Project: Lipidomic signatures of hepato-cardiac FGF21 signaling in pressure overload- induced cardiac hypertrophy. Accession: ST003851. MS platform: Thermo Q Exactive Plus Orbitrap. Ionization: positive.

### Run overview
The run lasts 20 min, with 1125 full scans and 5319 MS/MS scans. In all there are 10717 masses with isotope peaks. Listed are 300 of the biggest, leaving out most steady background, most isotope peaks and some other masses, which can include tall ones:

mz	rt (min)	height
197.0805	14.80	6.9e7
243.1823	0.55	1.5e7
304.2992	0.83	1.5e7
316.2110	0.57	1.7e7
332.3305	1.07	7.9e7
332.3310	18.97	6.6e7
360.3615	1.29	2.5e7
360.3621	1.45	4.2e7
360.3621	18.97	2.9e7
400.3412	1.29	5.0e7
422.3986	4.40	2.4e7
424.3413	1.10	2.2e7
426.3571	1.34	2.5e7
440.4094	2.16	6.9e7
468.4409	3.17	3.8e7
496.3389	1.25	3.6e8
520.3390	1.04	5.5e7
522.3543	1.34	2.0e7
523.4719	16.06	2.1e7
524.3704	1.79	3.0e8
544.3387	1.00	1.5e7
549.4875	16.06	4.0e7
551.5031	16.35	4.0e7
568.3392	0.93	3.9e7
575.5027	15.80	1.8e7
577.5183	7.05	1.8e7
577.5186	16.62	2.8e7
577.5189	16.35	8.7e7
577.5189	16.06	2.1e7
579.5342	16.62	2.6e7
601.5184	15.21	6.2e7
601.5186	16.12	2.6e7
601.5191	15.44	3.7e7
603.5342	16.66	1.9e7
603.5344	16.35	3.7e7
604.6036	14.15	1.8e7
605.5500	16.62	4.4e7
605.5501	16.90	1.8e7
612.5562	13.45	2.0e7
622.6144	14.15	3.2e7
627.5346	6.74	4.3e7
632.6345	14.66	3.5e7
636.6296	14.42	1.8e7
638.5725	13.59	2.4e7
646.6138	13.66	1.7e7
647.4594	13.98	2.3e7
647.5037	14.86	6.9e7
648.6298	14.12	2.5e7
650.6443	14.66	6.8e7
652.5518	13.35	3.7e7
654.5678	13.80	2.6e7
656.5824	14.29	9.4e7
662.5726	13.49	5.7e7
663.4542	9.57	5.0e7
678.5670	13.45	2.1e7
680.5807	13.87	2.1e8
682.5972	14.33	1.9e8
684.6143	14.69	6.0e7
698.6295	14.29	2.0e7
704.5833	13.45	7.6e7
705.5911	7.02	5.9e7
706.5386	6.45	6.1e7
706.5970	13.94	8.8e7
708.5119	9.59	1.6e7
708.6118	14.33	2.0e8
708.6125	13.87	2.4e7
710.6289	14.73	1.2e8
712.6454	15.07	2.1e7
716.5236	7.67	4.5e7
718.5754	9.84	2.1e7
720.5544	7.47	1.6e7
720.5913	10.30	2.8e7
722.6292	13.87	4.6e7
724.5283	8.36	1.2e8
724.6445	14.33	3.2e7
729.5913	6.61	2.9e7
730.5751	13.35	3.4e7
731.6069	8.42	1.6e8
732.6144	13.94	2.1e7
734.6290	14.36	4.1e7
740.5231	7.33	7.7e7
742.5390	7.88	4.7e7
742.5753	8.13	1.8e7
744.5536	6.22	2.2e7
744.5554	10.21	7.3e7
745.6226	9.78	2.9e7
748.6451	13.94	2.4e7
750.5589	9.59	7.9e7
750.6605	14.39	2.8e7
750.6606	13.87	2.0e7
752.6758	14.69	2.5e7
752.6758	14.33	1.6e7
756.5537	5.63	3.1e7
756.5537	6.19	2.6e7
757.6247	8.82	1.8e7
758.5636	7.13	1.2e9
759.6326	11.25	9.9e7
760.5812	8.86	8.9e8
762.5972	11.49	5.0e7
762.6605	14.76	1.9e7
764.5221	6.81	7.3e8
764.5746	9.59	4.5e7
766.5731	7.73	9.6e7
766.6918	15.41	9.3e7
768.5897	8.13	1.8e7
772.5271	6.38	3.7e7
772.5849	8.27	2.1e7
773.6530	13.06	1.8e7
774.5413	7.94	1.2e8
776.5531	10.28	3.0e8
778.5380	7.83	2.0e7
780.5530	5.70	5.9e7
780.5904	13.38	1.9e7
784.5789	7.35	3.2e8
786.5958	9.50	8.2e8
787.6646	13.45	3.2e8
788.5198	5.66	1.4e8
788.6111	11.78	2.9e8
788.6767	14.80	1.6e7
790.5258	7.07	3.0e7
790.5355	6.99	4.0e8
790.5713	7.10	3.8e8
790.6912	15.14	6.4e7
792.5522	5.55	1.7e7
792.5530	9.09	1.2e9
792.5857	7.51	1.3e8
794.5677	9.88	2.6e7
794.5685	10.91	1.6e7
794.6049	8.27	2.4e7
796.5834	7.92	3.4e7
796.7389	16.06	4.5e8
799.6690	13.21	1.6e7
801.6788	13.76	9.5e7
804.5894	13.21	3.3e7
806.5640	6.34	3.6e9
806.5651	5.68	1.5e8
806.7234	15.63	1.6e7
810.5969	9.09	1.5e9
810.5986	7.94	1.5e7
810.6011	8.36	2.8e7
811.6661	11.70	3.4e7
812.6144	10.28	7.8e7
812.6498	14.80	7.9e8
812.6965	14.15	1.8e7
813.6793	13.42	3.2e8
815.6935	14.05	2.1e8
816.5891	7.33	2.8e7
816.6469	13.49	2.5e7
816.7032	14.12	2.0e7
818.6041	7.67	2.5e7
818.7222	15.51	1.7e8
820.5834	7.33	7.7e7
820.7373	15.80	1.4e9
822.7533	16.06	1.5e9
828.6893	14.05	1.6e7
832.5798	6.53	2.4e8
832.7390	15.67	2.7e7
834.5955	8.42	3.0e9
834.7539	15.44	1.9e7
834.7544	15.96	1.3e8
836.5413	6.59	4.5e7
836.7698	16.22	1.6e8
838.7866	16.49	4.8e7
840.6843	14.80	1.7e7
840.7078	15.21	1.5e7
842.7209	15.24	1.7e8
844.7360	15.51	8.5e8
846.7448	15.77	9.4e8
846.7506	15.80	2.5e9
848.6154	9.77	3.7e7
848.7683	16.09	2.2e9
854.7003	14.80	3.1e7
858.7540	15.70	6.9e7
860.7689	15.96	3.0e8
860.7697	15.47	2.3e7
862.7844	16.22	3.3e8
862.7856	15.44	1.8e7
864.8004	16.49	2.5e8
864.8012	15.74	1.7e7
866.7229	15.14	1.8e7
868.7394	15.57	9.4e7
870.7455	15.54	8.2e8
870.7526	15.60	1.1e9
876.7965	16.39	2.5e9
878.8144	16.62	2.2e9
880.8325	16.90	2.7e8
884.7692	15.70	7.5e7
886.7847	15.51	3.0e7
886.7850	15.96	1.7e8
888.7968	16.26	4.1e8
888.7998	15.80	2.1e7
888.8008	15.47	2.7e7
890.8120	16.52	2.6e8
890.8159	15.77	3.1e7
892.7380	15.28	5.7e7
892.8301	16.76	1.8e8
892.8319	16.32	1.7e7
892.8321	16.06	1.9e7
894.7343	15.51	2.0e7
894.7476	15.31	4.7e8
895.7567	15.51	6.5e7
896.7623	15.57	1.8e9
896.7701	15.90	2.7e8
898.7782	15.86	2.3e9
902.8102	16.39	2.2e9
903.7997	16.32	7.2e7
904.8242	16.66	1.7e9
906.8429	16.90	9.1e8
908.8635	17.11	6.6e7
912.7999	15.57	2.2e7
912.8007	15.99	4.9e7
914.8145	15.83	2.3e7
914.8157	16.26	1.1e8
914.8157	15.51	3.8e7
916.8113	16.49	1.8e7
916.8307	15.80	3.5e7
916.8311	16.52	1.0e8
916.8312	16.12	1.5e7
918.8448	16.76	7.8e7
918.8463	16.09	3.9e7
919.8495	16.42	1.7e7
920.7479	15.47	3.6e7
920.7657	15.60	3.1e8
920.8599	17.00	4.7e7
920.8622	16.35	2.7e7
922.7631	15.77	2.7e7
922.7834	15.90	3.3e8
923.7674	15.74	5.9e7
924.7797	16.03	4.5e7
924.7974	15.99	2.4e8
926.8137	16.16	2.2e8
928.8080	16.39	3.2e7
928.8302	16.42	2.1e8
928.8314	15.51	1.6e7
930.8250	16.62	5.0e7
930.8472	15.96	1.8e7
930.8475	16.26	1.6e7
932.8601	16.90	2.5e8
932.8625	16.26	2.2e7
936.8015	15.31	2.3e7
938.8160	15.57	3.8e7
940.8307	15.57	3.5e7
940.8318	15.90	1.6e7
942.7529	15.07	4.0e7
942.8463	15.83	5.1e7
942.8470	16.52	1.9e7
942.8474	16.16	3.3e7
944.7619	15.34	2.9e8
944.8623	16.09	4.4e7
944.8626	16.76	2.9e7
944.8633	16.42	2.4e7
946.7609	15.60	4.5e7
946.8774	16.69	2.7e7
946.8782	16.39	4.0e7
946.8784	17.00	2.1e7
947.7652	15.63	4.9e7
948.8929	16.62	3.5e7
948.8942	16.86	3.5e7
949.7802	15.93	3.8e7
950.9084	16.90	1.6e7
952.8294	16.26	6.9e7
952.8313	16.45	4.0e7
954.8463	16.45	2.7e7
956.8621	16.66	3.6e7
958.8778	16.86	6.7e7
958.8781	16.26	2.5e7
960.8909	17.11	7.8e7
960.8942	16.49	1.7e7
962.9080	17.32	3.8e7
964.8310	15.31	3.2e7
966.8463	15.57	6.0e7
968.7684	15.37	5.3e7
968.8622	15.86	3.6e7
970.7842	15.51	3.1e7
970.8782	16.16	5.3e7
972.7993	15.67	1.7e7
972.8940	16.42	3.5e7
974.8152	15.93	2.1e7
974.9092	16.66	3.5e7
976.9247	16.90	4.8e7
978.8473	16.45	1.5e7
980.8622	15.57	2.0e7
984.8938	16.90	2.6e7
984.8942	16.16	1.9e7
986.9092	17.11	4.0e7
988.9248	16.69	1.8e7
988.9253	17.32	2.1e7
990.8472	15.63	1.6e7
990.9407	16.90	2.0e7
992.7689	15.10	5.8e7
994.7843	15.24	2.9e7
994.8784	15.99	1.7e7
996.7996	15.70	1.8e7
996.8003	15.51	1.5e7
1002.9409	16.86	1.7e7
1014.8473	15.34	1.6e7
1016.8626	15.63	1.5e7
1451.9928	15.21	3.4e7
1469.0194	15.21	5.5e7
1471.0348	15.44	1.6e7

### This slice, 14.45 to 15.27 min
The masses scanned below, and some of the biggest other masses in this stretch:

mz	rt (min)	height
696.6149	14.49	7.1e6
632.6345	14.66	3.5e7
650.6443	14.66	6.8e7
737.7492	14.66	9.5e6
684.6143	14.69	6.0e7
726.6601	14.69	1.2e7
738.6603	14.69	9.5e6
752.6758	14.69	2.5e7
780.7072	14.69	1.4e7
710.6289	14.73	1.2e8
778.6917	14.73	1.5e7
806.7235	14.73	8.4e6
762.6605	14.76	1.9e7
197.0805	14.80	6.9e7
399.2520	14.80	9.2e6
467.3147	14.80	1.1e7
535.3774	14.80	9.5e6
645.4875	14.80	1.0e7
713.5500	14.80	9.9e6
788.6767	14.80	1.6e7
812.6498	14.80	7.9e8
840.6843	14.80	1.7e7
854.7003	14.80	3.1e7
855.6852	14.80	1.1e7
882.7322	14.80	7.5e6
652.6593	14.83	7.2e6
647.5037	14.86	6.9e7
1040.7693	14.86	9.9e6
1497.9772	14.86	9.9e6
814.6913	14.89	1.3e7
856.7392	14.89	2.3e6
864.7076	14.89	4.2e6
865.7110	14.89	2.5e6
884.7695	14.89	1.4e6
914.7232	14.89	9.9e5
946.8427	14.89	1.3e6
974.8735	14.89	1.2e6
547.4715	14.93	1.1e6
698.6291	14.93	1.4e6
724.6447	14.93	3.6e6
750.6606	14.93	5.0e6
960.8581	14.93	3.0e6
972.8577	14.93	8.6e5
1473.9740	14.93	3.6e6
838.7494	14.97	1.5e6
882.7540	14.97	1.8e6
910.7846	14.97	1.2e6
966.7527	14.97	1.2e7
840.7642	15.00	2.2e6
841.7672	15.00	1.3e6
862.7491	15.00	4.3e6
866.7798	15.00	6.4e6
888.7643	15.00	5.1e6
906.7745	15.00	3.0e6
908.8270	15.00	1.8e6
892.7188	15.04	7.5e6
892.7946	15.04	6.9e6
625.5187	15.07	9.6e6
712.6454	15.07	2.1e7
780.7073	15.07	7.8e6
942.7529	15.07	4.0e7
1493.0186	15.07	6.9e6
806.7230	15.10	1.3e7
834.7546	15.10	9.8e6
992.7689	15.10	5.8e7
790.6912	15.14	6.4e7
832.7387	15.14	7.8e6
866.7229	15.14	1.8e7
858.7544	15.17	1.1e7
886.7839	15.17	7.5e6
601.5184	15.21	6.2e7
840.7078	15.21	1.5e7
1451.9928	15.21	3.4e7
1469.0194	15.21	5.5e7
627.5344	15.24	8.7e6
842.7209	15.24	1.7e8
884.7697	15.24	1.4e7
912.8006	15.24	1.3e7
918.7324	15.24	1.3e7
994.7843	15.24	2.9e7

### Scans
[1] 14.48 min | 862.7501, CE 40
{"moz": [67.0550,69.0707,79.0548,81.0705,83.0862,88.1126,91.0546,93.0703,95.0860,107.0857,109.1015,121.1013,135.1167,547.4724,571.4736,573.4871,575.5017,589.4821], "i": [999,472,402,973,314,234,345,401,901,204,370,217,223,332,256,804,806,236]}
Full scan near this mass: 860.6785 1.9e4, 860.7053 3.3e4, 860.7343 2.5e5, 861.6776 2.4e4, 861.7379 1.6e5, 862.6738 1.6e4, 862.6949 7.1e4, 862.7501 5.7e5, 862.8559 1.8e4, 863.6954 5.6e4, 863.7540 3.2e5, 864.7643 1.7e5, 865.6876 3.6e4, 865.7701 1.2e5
Composition C53H100NO7+; not identified further. Class: Glycerolipids.
Assigned peaks: 67.0550 C5H7+ | 69.0707 C5H9+ | 79.0548 C6H7+ | 81.0705 C6H9+ | 83.0862 C6H11+ | 91.0546 C7H7+ | 93.0703 C7H9+ | 95.0860 C7H11+ | 107.0857 C8H11+ | 109.1015 C8H13+ | 121.1013 C9H13+ | 135.1167 C10H15+ | 547.4724 C35H63O4+ | 573.4871 C37H65O4+ | 575.5017 C37H67O4+ | 589.4821 C37H65O5+

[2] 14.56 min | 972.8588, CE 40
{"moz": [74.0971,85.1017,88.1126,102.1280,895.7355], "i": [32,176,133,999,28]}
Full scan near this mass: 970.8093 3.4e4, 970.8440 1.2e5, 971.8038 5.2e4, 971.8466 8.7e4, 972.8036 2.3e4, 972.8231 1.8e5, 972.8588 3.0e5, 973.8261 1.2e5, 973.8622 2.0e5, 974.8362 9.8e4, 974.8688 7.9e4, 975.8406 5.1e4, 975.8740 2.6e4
By mass alone: 102.1280 C6H16N+, 88.1126 C5H14N+, 85.1017 C6H13+.

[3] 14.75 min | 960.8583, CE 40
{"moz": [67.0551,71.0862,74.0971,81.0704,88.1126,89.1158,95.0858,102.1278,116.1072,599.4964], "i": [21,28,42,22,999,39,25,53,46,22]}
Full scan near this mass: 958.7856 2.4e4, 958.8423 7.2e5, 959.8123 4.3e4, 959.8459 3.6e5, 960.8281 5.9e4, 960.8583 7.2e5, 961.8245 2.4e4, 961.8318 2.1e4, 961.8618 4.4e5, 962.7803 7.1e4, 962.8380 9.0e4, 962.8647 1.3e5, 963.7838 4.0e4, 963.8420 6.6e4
By mass alone: 102.1278 C6H16N+, 88.1126 C5H14N+.

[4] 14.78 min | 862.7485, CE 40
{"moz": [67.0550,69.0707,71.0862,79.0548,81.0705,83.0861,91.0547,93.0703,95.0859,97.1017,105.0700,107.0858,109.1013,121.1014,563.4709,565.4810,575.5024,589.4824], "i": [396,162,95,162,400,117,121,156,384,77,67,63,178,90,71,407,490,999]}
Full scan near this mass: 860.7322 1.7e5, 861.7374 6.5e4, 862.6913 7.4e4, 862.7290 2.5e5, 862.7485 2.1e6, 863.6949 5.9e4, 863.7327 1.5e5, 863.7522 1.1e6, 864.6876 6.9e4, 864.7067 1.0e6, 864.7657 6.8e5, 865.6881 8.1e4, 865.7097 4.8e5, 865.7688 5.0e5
C53H100NO7+; most likely C53H96O7 as [M+NH4]+. No structure assigned.
Assigned peaks: 67.0550 C5H7+ | 69.0707 C5H9+ | 71.0862 C5H11+ | 79.0548 C6H7+ | 81.0705 C6H9+ | 83.0861 C6H11+ | 91.0547 C7H7+ | 93.0703 C7H9+ | 95.0859 C7H11+ | 97.1017 C7H13+ | 105.0700 C8H9+ | 107.0858 C8H11+ | 109.1013 C8H13+ | 121.1014 C9H13+ | 563.4709 C35H63O5+ | 565.4810 C35H65O5+ | 575.5024 C37H67O4+ | 589.4824 C37H65O5+

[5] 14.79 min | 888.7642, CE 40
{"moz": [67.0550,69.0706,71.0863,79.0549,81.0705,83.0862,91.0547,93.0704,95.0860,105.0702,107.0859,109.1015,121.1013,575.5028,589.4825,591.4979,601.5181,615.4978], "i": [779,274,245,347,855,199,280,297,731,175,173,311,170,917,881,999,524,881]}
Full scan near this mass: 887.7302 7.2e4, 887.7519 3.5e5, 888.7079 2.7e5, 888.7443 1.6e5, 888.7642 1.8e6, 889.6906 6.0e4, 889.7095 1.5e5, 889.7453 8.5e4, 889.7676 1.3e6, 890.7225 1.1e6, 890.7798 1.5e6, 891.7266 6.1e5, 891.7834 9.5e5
Ion formula probably C55H102NO7+.
Assigned peaks: 67.0550 C5H7+ | 69.0706 C5H9+ | 71.0863 C5H11+ | 79.0549 C6H7+ | 81.0705 C6H9+ | 83.0862 C6H11+ | 91.0547 C7H7+ | 93.0704 C7H9+ | 95.0860 C7H11+ | 105.0702 C8H9+ | 107.0859 C8H11+ | 109.1015 C8H13+ | 121.1013 C9H13+ | 575.5028 C37H67O4+ | 589.4825 C37H65O5+ | 591.4979 C37H67O5+ | 601.5181 C39H69O4+ | 615.4978 C39H67O5+

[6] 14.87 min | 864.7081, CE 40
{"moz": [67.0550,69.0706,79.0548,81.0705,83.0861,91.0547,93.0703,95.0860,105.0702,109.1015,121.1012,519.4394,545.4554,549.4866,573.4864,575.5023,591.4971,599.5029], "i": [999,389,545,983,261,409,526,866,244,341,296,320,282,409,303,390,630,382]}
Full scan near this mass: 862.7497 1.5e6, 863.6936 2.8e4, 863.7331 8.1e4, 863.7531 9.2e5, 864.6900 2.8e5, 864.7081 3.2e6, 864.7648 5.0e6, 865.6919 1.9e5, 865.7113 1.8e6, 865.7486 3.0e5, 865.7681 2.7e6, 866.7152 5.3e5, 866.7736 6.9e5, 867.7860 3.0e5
Ion formula probably C55H94NO6+.
Assigned peaks: 67.0550 C5H7+ | 69.0706 C5H9+ | 79.0548 C6H7+ | 81.0705 C6H9+ | 83.0861 C6H11+ | 91.0547 C7H7+ | 93.0703 C7H9+ | 95.0860 C7H11+ | 105.0702 C8H9+ | 109.1015 C8H13+ | 121.1012 C9H13+ | 519.4394 C33H59O4+ | 545.4554 C35H61O4+ | 549.4866 C35H65O4+ | 573.4864 C37H65O4+ | 575.5023 C37H67O4+ | 591.4971 C37H67O5+ | 599.5029 C39H67O4+

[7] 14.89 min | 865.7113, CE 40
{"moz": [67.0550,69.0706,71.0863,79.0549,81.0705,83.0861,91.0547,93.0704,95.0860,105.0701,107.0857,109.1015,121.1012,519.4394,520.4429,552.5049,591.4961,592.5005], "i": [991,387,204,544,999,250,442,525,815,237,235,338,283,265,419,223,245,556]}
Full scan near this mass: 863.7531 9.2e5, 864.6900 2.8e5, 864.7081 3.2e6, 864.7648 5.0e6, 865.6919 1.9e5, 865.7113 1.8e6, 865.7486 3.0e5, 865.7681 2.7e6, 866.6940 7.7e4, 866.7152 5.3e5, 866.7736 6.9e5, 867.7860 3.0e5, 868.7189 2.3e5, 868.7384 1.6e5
Ion formula probably C55H94NO6+. The spectrum may be mixed.

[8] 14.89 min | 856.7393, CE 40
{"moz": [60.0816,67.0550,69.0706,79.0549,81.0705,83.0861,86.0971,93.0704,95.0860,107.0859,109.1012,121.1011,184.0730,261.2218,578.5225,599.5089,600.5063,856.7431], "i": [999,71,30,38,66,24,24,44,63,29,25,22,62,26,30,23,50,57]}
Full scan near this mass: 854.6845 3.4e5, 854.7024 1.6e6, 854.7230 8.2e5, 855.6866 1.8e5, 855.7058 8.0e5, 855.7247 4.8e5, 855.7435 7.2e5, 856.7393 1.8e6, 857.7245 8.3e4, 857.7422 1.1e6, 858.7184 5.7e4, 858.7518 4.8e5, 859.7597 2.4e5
Ion formula probably C54H98NO6+.
Assigned peaks: 67.0550 C5H7+ | 81.0705 C6H9+ | 93.0704 C7H9+ | 95.0860 C7H11+ | 856.7431 C54H98NO6+ (precursor)

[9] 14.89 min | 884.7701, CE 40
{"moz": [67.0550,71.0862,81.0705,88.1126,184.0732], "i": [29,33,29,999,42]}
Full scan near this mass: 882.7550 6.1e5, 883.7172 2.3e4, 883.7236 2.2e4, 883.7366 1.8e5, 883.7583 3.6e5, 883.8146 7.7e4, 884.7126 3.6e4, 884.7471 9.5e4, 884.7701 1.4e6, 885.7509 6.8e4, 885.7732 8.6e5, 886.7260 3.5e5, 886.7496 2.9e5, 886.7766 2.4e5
Ion formula probably C56H102NO6+.

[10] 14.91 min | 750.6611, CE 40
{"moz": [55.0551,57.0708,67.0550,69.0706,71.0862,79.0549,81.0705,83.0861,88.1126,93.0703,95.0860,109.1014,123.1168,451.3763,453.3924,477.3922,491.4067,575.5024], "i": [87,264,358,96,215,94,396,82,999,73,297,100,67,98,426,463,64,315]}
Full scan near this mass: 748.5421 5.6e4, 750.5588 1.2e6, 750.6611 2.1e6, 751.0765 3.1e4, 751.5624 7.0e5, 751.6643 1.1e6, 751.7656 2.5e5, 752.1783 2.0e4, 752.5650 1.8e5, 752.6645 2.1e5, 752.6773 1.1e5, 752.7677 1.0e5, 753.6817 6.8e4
Composition C46H88NO6+; not identified further.
Assigned peaks: 55.0551 C4H7+ | 57.0708 C4H9+ | 67.0550 C5H7+ | 69.0706 C5H9+ | 71.0862 C5H11+ | 79.0549 C6H7+ | 81.0705 C6H9+ | 83.0861 C6H11+ | 93.0703 C7H9+ | 95.0860 C7H11+ | 109.1014 C8H13+ | 123.1168 C9H15+ | 575.5024 C37H67O4+

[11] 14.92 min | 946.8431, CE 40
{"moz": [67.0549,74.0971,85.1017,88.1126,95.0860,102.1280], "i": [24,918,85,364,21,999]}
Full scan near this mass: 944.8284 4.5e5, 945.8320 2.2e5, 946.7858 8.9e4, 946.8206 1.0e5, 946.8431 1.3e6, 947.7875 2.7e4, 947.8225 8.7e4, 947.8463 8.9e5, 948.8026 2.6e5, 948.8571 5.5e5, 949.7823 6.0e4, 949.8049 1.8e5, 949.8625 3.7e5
By mass alone: 102.1280 C6H16N+, 88.1126 C5H14N+, 85.1017 C6H13+, 74.0971 C4H12N+.

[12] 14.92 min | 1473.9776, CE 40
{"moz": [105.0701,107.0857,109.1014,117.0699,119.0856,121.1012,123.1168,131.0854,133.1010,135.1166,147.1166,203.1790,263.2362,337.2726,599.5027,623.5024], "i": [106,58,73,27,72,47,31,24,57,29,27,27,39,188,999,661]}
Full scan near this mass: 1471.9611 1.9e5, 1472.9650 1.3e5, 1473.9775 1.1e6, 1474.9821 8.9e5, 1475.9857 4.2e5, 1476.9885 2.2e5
Composition C83H143O17P2+; not identified further. Some main peaks are unassigned, so the spectrum may be mixed.

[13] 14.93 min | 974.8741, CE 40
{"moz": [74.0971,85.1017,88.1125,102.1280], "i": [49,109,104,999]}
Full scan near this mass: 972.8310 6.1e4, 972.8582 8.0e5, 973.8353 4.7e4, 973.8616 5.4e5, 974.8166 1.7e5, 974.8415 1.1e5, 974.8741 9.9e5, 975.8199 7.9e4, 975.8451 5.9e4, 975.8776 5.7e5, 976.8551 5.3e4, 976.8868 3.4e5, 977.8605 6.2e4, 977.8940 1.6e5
By mass alone: 102.1280 C6H16N+, 88.1125 C5H14N+, 85.1017 C6H13+.

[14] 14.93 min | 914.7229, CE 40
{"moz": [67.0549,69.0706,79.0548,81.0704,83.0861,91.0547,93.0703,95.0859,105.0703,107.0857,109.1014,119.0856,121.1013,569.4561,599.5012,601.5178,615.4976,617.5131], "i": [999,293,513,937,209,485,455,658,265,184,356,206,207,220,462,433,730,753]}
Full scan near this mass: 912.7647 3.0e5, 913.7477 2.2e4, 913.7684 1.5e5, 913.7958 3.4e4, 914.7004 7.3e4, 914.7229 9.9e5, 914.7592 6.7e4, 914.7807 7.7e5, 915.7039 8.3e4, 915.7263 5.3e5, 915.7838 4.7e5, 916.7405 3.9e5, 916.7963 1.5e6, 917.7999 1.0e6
Ion formula probably C59H96NO6+.
Assigned peaks: 67.0549 C5H7+ | 69.0706 C5H9+ | 79.0548 C6H7+ | 81.0704 C6H9+ | 83.0861 C6H11+ | 91.0547 C7H7+ | 93.0703 C7H9+ | 95.0859 C7H11+ | 105.0703 C8H9+ | 107.0857 C8H11+ | 109.1014 C8H13+ | 119.0856 C9H11+ | 121.1013 C9H13+ | 569.4561 C37H61O4+ | 601.5178 C39H69O4+ | 615.4976 C39H67O5+ | 617.5131 C39H69O5+

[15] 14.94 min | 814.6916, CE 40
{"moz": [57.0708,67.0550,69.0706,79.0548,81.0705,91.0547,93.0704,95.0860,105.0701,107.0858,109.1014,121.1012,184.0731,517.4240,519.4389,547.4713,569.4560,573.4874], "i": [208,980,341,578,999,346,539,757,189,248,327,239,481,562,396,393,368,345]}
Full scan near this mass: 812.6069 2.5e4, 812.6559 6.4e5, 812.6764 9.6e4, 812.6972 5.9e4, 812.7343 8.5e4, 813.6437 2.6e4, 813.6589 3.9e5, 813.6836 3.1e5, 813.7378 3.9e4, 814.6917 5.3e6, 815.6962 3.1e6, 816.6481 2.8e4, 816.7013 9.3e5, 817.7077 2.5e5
Precursor ion composition C51H92NO6+; no structure assigned.
Assigned peaks: 57.0708 C4H9+ | 67.0550 C5H7+ | 69.0706 C5H9+ | 79.0548 C6H7+ | 81.0705 C6H9+ | 91.0547 C7H7+ | 93.0704 C7H9+ | 95.0860 C7H11+ | 105.0701 C8H9+ | 107.0858 C8H11+ | 109.1014 C8H13+ | 121.1012 C9H13+ | 517.4240 C33H57O4+ | 547.4713 C35H63O4+ | 569.4560 C37H61O4+ | 573.4874 C37H65O4+

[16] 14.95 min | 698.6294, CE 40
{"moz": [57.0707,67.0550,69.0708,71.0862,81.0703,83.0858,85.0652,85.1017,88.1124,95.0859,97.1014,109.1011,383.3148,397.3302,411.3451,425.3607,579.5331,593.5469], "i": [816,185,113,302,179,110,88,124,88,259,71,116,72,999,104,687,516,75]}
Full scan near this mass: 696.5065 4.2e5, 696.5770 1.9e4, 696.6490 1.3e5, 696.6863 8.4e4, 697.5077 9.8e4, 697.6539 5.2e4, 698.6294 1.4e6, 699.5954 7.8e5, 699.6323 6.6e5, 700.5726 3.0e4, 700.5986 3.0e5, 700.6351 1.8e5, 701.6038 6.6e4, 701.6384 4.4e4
Ion formula probably C42H84NO6+.
Assigned peaks: 57.0707 C4H9+ | 67.0550 C5H7+ | 69.0708 C5H9+ | 71.0862 C5H11+ | 81.0703 C6H9+ | 83.0858 C6H11+ | 85.0652 C5H9O+ | 85.1017 C6H13+ | 95.0859 C7H11+ | 97.1014 C7H13+ | 109.1011 C8H13+ | 383.3148 C23H43O4+ | 397.3302 C24H45O4+ | 579.5331 C37H71O4+

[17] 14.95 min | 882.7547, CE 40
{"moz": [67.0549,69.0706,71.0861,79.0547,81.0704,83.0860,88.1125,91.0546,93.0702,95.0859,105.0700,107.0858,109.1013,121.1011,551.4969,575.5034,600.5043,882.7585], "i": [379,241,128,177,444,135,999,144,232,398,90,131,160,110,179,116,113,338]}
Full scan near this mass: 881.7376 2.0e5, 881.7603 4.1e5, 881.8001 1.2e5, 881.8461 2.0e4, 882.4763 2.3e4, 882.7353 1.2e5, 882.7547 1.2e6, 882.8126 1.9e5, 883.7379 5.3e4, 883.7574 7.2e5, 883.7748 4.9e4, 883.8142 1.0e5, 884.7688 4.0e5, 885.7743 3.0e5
Composition C56H100NO6+; not identified further. Class: Glycerolipids.
Assigned peaks: 67.0549 C5H7+ | 69.0706 C5H9+ | 71.0861 C5H11+ | 79.0547 C6H7+ | 81.0704 C6H9+ | 83.0860 C6H11+ | 91.0546 C7H7+ | 93.0702 C7H9+ | 95.0859 C7H11+ | 105.0700 C8H9+ | 107.0858 C8H11+ | 109.1013 C8H13+ | 121.1011 C9H13+ | 575.5034 C37H67O4+ | 600.5043 C38H66NO4+ | 882.7585 C56H100NO6+ (precursor)

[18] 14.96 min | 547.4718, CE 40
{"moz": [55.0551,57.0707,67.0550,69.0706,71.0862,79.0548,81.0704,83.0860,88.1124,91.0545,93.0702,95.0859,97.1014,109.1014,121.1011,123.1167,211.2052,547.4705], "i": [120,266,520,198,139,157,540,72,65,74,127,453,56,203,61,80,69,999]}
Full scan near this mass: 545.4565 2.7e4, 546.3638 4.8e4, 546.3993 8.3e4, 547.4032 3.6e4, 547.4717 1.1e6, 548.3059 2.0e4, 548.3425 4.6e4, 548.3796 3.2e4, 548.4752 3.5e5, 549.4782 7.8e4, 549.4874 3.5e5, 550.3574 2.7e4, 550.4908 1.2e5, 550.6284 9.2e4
This mass peaks at the same time as that of scan 1, whose fragments include this mass, so it may be a piece broken off in the ion source. From this scan alone: C35H63O4+; most likely C35H64O5 as [M+H-H2O]+. No structure assigned.
Assigned peaks: 55.0551 C4H7+ | 57.0707 C4H9+ | 67.0550 C5H7+ | 69.0706 C5H9+ | 71.0862 C5H11+ | 79.0548 C6H7+ | 81.0704 C6H9+ | 83.0860 C6H11+ | 91.0545 C7H7+ | 93.0702 C7H9+ | 95.0859 C7H11+ | 97.1014 C7H13+ | 109.1014 C8H13+ | 121.1011 C9H13+ | 123.1167 C9H15+ | 211.2052 C14H27O+ | 547.4705 C35H63O4+ (precursor)

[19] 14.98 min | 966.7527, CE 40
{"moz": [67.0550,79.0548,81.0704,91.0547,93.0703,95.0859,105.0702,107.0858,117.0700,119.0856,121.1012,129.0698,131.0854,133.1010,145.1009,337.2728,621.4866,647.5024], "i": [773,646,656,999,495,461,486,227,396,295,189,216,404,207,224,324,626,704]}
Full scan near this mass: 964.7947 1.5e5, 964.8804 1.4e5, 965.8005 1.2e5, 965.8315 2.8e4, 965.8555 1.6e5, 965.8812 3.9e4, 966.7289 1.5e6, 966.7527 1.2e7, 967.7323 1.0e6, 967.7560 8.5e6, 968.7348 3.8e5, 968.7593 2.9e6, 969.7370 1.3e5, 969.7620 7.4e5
Level 3: TG 60:13 | C63H96O6 | [M+NH4]+.
Assigned peaks: 67.0550 C5H7+ | 79.0548 C6H7+ | 81.0704 C6H9+ | 91.0547 C7H7+ | 93.0703 C7H9+ | 95.0859 C7H11+ | 105.0702 C8H9+ | 107.0858 C8H11+ | 117.0700 C9H9+ | 119.0856 C9H11+ | 121.1012 C9H13+ | 129.0698 C10H9+ | 131.0854 C10H11+ | 133.1010 C10H13+ | 145.1009 C11H13+ | 337.2728 C21H37O3+ | 621.4866 C41H65O4+ | 647.5024 C43H67O4+

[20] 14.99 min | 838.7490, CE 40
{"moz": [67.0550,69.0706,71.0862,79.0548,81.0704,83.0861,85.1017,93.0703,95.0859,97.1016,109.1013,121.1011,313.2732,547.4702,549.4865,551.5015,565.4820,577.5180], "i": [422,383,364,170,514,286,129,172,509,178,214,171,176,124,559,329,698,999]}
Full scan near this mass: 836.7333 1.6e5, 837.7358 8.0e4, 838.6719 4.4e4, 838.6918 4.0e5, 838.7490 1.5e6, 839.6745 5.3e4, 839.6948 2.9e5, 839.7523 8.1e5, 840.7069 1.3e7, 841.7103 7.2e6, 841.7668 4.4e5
Ion formula probably C51H100NO7+.
Assigned peaks: 67.0550 C5H7+ | 69.0706 C5H9+ | 71.0862 C5H11+ | 79.0548 C6H7+ | 81.0704 C6H9+ | 83.0861 C6H11+ | 85.1017 C6H13+ | 93.0703 C7H9+ | 95.0859 C7H11+ | 97.1016 C7H13+ | 109.1013 C8H13+ | 121.1011 C9H13+ | 313.2732 C19H37O3+ | 549.4865 C35H65O4+ | 565.4820 C35H65O5+ | 577.5180 C37H69O4+

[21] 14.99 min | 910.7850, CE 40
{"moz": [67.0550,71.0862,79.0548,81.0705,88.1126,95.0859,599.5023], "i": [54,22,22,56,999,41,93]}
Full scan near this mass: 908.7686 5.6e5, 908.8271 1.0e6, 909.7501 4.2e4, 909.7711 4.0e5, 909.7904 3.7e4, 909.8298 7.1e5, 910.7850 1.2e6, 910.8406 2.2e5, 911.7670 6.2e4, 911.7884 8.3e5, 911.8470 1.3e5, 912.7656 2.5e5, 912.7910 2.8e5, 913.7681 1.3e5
Composition C58H104NO6+; not identified further. Class: Glycerolipids.
Assigned peaks: 67.0550 C5H7+ | 81.0705 C6H9+ | 95.0859 C7H11+ | 599.5023 C39H67O4+

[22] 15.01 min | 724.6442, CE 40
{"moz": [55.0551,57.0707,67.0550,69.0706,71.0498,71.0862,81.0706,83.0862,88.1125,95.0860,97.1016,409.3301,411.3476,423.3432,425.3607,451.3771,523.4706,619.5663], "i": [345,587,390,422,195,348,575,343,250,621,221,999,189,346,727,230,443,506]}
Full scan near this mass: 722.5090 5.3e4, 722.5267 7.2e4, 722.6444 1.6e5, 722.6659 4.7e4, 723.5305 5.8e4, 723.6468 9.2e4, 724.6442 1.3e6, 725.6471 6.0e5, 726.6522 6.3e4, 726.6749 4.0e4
Ion formula probably C44H86NO6+.
Assigned peaks: 55.0551 C4H7+ | 57.0707 C4H9+ | 67.0550 C5H7+ | 69.0706 C5H9+ | 71.0498 C4H7O+ | 71.0862 C5H11+ | 81.0706 C6H9+ | 83.0862 C6H11+ | 95.0860 C7H11+ | 97.1016 C7H13+ | 409.3301 C25H45O4+ | 411.3476 C25H47O4+ | 451.3771 C28H51O4+ | 523.4706 C33H63O4+ | 619.5663 C40H75O4+

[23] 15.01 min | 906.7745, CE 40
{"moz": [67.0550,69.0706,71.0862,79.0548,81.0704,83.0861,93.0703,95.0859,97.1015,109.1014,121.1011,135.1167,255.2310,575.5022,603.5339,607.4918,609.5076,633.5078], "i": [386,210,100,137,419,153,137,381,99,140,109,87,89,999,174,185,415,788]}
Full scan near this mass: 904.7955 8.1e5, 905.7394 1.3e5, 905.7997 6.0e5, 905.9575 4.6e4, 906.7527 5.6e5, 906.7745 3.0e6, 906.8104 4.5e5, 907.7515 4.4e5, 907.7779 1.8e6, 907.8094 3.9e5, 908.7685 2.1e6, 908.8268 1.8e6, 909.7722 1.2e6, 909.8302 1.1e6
Ion formula probably C55H104NO8+. This ion alone may not settle the call.
Assigned peaks: 67.0550 C5H7+ | 69.0706 C5H9+ | 71.0862 C5H11+ | 79.0548 C6H7+ | 81.0704 C6H9+ | 83.0861 C6H11+ | 93.0703 C7H9+ | 95.0859 C7H11+ | 97.1015 C7H13+ | 109.1014 C8H13+ | 121.1011 C9H13+ | 135.1167 C10H15+ | 575.5022 C37H67O4+ | 603.5339 C39H71O4+ | 607.4918 C37H67O6+ | 609.5076 C37H69O6+ | 633.5078 C39H69O6+

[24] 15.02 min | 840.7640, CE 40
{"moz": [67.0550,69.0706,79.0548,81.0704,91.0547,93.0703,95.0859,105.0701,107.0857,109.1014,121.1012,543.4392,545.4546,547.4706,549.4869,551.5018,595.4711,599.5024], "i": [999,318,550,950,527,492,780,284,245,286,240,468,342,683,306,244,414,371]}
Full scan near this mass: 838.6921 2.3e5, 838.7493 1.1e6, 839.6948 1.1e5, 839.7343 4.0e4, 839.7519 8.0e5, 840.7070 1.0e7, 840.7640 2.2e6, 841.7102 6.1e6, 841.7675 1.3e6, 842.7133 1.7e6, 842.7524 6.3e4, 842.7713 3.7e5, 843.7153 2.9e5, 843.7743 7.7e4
Ion formula probably C51H102NO7+. This ion alone may not settle the call. The spectrum may be mixed.
Assigned peaks: 67.0550 C5H7+ | 69.0706 C5H9+ | 79.0548 C6H7+ | 81.0704 C6H9+ | 91.0547 C7H7+ | 93.0703 C7H9+ | 95.0859 C7H11+ | 105.0701 C8H9+ | 107.0857 C8H11+ | 109.1014 C8H13+ | 121.1012 C9H13+ | 551.5018 C35H67O4+

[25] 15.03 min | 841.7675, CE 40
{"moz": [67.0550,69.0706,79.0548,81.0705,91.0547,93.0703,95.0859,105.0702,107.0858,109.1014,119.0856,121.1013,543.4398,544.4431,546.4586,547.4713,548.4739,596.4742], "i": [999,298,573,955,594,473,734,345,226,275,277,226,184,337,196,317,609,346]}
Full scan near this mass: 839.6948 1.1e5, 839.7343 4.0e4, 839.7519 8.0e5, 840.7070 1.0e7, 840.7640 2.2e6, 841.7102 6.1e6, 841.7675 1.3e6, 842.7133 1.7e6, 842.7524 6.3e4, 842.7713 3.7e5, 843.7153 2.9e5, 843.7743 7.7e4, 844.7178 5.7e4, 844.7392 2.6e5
By mass alone: 121.1013 C9H13+, 119.0856 C9H11+, 109.1014 C8H13+, 107.0858 C8H11+, 105.0702 C8H9+, 95.0859 C7H11+, 93.0703 C7H9+, 91.0547 C7H7+, 81.0705 C6H9+, 79.0548 C6H7+, 69.0706 C5H9+, 67.0550 C5H7+. Possible markers: 91.0547 (benzyl or tropylium). The spectrum may be mixed.

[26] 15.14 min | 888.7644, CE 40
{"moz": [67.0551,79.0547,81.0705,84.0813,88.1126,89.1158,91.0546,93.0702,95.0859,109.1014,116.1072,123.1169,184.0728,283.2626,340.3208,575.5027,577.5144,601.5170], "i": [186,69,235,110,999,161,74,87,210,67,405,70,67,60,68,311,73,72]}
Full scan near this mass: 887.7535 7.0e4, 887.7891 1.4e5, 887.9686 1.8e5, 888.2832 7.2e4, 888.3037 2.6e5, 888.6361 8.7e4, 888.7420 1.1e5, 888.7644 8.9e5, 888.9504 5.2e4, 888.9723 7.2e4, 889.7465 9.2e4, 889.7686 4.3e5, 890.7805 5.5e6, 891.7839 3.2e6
Composition C55H102NO7+; not identified further. A better scan would help confirm this.
Assigned peaks: 67.0551 C5H7+ | 79.0547 C6H7+ | 81.0705 C6H9+ | 91.0546 C7H7+ | 93.0702 C7H9+ | 95.0859 C7H11+ | 109.1014 C8H13+ | 123.1169 C9H15+ | 283.2626 C18H35O2+ | 340.3208 C21H42NO2+ | 575.5027 C37H67O4+

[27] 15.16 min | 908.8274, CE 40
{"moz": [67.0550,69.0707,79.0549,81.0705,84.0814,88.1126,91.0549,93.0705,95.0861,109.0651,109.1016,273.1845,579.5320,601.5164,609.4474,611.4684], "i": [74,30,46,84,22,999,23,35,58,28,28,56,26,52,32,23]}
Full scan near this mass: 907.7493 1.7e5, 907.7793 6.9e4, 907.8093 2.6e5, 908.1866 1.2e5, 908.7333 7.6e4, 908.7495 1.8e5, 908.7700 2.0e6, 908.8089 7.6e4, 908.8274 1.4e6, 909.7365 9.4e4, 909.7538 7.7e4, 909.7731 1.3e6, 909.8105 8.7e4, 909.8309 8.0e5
By mass alone: 95.0861 C7H11+, 88.1126 C5H14N+, 81.0705 C6H9+, 67.0550 C5H7+. The spectrum may be mixed.

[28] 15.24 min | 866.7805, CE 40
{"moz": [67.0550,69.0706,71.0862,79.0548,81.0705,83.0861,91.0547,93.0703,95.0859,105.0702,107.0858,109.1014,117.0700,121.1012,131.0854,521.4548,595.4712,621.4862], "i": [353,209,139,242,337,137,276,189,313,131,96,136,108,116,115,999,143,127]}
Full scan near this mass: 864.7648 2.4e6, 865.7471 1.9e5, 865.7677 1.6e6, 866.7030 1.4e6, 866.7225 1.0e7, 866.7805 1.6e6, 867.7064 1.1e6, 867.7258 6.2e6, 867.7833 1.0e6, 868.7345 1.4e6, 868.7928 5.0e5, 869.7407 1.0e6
Ion formula probably C53H104NO7+. The spectrum may be mixed.
Assigned peaks: 67.0550 C5H7+ | 69.0706 C5H9+ | 71.0862 C5H11+ | 79.0548 C6H7+ | 81.0705 C6H9+ | 83.0861 C6H11+ | 91.0547 C7H7+ | 93.0703 C7H9+ | 95.0859 C7H11+ | 105.0702 C8H9+ | 107.0858 C8H11+ | 109.1014 C8H13+ | 117.0700 C9H9+ | 121.1012 C9H13+ | 131.0854 C10H11+

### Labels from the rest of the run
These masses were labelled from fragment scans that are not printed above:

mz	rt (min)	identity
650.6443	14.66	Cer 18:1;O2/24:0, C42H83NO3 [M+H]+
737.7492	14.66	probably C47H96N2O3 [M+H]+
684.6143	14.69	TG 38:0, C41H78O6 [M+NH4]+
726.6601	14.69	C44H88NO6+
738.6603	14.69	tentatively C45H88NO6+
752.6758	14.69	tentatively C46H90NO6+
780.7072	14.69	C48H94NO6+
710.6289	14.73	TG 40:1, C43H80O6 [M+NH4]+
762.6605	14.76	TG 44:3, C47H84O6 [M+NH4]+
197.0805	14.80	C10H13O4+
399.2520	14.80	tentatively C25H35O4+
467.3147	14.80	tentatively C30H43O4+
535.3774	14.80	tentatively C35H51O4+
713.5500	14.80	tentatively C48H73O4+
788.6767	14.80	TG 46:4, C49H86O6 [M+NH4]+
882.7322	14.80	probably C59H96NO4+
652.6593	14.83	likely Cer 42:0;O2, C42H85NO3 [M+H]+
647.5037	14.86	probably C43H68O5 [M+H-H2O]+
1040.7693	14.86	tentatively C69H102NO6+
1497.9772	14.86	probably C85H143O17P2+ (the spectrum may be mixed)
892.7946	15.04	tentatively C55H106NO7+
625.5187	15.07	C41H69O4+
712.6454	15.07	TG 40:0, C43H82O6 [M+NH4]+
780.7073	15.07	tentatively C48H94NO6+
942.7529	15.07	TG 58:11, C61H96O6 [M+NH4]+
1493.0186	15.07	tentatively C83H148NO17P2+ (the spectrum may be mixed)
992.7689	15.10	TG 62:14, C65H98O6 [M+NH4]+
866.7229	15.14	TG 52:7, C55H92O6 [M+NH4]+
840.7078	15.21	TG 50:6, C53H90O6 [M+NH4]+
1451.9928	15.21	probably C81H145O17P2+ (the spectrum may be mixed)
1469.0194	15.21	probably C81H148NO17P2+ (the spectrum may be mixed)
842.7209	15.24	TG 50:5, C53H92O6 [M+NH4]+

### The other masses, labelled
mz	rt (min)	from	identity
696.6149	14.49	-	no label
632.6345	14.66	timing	probably [M+H-H2O]+ of the molecule that gives 650.6443 (Cer 18:1;O2/24:0)
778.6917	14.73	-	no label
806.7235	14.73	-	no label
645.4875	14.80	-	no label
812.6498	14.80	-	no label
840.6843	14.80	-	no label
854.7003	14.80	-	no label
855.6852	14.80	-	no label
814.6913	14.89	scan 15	C51H92NO6+
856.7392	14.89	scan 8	tentatively C54H98NO6+
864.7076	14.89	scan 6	tentatively C55H94NO6+
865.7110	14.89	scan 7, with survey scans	probably an isotope peak of 864.7076
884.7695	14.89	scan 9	tentatively C56H102NO6+
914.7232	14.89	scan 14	tentatively C59H96NO6+
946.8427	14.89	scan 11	no label
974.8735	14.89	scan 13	no label
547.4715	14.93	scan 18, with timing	C35H63O4+, probably an in-source fragment of the molecule that gives 814.6913 (C51H92NO6+)
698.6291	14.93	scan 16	tentatively C42H84NO6+
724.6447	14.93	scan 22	tentatively C44H86NO6+
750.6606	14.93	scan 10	C46H88NO6+
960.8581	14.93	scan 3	no label
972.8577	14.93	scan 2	no label
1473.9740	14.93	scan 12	probably C83H143O17P2+ (the spectrum may be mixed)
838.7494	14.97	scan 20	tentatively C51H100NO7+
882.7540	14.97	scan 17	C56H100NO6+
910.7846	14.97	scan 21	C58H104NO6+
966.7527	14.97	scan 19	TG 60:13, C63H96O6 [M+NH4]+
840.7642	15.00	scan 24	tentatively C51H102NO7+ (the spectrum may be mixed)
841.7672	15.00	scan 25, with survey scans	probably an isotope peak of 840.7642
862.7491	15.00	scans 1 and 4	probably C53H96O7 [M+NH4]+
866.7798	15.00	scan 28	tentatively C53H104NO7+ (the spectrum may be mixed)
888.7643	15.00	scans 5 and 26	tentatively C55H102NO7+
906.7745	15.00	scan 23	tentatively C55H104NO8+
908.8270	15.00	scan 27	no label
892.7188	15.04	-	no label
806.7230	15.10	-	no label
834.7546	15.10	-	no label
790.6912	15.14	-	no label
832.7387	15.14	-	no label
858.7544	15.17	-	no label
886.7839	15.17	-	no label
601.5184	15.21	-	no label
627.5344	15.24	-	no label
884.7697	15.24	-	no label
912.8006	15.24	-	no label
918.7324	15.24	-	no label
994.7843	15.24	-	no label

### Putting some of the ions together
- At 14.66 min, 2 masses probably come from one molecule, Cer 18:1;O2/24:0 (C42H83NO3): 650.6443 [M+H]+ and 632.6345 [M+H-H2O]+.